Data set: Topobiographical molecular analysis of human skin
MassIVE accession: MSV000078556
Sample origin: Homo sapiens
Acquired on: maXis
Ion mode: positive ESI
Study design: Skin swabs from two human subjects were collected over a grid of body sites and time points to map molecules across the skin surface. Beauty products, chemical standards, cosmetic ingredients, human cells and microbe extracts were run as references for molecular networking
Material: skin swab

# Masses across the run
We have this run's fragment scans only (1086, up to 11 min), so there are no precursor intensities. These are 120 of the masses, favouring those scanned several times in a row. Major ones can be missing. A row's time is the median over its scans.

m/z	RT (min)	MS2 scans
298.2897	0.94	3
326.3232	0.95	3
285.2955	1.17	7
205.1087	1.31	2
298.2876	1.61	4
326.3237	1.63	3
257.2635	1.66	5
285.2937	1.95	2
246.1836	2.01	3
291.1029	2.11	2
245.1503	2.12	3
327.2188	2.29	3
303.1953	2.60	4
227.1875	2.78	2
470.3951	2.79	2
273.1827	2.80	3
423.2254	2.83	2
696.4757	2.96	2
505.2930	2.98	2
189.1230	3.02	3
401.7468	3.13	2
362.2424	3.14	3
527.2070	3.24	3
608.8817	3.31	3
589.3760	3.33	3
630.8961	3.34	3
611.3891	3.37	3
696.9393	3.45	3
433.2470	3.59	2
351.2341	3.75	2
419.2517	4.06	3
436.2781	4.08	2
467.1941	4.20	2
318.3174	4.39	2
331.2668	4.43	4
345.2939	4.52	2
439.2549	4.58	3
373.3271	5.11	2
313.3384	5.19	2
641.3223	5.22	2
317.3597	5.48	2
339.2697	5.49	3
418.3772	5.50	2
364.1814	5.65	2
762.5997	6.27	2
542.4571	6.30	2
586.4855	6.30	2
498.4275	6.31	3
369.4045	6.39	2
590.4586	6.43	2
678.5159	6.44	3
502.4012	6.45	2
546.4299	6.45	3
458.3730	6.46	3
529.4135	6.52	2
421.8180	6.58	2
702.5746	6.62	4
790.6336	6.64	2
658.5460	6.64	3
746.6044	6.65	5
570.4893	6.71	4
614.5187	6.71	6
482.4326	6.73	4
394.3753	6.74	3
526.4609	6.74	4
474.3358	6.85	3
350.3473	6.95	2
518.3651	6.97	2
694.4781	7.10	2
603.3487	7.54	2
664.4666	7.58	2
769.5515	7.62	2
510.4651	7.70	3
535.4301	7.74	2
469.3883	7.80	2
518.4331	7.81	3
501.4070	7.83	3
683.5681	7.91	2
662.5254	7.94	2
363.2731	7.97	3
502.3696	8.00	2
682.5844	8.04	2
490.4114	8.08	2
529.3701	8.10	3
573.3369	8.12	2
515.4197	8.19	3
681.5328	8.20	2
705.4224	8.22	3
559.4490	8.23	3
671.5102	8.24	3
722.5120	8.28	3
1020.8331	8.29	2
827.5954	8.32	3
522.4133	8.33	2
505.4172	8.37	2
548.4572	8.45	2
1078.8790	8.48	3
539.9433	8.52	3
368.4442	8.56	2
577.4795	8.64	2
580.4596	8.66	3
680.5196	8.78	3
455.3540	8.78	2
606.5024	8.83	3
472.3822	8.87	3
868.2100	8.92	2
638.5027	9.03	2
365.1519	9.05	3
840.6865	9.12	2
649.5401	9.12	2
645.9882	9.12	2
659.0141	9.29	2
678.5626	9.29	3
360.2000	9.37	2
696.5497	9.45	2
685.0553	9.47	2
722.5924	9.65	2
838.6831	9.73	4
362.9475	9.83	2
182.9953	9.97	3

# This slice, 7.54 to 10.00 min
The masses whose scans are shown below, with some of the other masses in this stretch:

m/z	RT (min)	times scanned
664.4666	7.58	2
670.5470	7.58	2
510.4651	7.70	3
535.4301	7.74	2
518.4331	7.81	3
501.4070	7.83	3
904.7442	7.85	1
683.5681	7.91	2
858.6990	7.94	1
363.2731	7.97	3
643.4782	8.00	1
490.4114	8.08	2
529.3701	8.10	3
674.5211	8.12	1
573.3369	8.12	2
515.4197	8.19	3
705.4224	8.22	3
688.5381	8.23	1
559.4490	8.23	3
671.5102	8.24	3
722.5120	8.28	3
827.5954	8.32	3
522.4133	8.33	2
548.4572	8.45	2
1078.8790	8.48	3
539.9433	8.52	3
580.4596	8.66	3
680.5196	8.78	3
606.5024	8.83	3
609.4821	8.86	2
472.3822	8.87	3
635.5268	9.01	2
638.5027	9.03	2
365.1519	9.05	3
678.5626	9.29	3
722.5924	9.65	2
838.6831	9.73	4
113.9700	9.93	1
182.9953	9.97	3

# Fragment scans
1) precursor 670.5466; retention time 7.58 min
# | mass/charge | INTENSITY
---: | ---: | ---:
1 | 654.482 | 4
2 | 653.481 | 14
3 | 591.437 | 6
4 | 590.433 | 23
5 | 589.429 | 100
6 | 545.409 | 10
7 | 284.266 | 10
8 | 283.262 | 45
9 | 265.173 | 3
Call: Tentative composition C35H76NO10+. Much of the strong signal is not assigned to this ion.

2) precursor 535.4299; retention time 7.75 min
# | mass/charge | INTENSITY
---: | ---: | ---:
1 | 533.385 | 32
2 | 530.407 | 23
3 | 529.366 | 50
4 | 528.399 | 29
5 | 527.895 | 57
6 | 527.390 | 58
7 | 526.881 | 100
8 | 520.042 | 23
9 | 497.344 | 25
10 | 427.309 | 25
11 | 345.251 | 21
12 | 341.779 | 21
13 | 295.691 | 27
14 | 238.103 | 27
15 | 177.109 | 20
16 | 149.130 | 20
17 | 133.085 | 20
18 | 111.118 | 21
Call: Tentative composition C28H59N2O7+. Another ion of the same compound would help confirm this.

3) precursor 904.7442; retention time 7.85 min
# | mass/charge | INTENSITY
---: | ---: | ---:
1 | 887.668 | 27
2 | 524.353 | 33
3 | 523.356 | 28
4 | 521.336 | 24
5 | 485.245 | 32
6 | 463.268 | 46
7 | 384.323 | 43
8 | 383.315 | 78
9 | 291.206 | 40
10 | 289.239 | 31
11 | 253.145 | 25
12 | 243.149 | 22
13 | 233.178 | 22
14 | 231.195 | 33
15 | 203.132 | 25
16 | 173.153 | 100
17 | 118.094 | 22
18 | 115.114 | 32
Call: Tentative composition C58H98NO6+.
Fragment ions: 173.153 C10H21O2+; 231.195 C13H27O3+; 291.206 C22H27+; 383.315 C23H43O4+; 384.323 C26H42NO+

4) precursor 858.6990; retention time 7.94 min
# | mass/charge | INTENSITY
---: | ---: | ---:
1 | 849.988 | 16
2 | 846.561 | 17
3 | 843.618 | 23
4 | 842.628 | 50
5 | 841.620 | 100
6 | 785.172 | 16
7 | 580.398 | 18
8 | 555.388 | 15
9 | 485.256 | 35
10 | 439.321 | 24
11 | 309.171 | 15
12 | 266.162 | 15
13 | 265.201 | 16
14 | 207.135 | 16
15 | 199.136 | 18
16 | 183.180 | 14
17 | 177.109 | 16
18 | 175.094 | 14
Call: Tentative composition C56H92NO5+. Another ion of the same compound would help confirm this.

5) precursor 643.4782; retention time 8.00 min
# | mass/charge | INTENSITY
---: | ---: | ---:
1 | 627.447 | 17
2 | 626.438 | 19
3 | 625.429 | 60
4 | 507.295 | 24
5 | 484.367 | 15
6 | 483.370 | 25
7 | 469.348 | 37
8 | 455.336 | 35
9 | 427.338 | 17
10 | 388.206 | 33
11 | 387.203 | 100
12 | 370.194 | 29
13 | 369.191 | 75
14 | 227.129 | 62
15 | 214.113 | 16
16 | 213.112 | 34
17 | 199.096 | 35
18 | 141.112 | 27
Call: Tentative composition C34H68NaO9+. Another ion of the same compound would help confirm this.

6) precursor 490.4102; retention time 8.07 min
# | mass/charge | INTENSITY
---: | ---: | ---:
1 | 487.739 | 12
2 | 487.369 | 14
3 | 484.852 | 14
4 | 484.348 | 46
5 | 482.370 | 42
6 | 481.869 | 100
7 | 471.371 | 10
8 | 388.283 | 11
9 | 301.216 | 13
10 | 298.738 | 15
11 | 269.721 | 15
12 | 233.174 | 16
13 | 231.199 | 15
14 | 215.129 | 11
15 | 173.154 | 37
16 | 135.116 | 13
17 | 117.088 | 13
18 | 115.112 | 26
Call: Tentative composition C27H56NO6+. This scan alone may not settle the call. Much of the strong signal is not assigned to this ion.

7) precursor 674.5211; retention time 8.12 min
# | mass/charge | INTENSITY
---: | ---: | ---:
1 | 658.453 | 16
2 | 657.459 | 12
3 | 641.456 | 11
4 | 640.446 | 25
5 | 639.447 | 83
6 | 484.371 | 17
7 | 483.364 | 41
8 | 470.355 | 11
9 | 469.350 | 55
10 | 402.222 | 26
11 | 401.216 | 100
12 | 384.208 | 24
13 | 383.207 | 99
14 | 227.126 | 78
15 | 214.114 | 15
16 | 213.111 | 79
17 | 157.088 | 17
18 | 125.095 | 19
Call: C37H72NO9+; most likely C37H68O9 as [M+NH4]+. No structure assigned. Much of the strong signal is not assigned to this ion.

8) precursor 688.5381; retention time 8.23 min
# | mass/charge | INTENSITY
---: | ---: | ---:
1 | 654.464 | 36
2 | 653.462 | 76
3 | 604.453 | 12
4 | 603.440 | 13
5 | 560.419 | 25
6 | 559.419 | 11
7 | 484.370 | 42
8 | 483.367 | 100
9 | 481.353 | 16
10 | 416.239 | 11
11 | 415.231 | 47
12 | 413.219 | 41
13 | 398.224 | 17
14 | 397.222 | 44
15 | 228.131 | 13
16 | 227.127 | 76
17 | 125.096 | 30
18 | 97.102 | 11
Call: Tentative composition C38H74NO9+.
Fragment ions: 97.102 C7H13+; 125.096 C8H13O+; 227.127 C12H19O4+; 483.367 C28H51O6+; 559.419 C31H59O8+ (loss of C7H15NO); 560.419 C30H58NO8+ (loss of C8H16O); 603.440 C33H63O9+ (loss of C5H11N); 604.453 C36H62NO6+

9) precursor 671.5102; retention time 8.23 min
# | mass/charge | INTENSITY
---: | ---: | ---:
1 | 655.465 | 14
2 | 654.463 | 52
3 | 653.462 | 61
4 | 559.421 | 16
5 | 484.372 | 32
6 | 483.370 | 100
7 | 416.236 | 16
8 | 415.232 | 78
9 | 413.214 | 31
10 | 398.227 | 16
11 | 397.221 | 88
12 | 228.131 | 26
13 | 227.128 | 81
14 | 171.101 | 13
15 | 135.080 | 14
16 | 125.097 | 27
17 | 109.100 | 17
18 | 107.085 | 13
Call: Tentative composition C38H71O9+.

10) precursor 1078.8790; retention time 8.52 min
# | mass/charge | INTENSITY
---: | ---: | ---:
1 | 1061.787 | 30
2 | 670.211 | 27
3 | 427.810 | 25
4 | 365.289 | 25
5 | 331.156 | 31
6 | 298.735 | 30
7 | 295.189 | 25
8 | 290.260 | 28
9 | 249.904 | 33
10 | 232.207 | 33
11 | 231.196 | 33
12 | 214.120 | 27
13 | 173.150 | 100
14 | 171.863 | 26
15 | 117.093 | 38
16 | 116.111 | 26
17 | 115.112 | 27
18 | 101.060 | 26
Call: Tentative composition C71H116NO6+.

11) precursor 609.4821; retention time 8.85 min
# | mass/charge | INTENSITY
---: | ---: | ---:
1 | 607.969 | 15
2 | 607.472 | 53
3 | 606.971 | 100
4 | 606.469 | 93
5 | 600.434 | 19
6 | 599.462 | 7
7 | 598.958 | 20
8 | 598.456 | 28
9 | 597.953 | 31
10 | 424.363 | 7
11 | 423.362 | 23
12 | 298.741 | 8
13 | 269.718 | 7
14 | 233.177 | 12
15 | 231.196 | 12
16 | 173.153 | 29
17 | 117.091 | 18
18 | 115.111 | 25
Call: Tentative composition C35H65N2O6+. Another ion of the same compound would help confirm this.

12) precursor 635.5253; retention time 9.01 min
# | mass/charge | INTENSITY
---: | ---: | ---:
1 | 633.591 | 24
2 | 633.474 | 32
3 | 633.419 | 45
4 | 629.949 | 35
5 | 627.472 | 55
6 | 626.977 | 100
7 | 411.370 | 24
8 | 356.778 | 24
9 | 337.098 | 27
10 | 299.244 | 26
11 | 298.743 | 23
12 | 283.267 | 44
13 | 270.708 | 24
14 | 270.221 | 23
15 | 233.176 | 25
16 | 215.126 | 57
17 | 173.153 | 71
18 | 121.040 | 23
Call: Tentative composition C39H71O6+. This scan alone may not settle the call.

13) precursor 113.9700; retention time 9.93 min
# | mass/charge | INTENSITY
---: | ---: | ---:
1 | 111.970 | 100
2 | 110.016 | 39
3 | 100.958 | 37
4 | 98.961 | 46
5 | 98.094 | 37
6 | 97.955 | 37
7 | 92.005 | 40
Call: Reads as inorganic or metal-containing ion. This scan alone may not settle the call.

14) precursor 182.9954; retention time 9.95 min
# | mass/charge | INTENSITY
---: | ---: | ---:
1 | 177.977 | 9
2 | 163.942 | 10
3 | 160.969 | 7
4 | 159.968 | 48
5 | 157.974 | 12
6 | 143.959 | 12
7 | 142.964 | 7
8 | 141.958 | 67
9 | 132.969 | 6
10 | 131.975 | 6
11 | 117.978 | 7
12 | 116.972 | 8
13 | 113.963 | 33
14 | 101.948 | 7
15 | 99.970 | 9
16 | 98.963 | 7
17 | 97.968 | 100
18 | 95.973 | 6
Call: Reads as inorganic or metal-containing ion.

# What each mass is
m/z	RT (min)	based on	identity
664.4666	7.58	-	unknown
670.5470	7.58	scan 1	tentatively C35H76NO10+ (the spectrum may be mixed)
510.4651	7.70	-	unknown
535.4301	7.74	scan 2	tentatively C28H59N2O7+
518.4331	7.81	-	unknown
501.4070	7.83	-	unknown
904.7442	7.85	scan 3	tentatively C58H98NO6+
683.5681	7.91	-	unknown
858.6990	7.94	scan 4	tentatively C56H92NO5+
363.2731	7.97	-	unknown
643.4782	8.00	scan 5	tentatively C34H68NaO9+
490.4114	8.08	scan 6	tentatively C27H56NO6+ (the spectrum may be mixed)
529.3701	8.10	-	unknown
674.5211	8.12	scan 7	probably C37H68O9 [M+NH4]+ (the spectrum may be mixed)
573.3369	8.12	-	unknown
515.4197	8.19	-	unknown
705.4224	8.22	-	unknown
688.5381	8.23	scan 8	tentatively C38H74NO9+
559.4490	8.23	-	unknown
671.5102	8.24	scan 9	tentatively C38H71O9+
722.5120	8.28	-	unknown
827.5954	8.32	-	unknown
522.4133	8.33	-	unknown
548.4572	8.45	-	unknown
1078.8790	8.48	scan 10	tentatively C71H116NO6+
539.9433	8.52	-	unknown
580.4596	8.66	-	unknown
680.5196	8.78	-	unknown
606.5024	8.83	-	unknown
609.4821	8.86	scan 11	tentatively C35H65N2O6+
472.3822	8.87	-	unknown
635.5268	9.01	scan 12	tentatively C39H71O6+
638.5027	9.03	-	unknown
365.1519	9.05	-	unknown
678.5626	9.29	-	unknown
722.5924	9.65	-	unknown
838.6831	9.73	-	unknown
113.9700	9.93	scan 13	probably an inorganic or metal-containing ion
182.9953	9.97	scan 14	probably an inorganic or metal-containing ion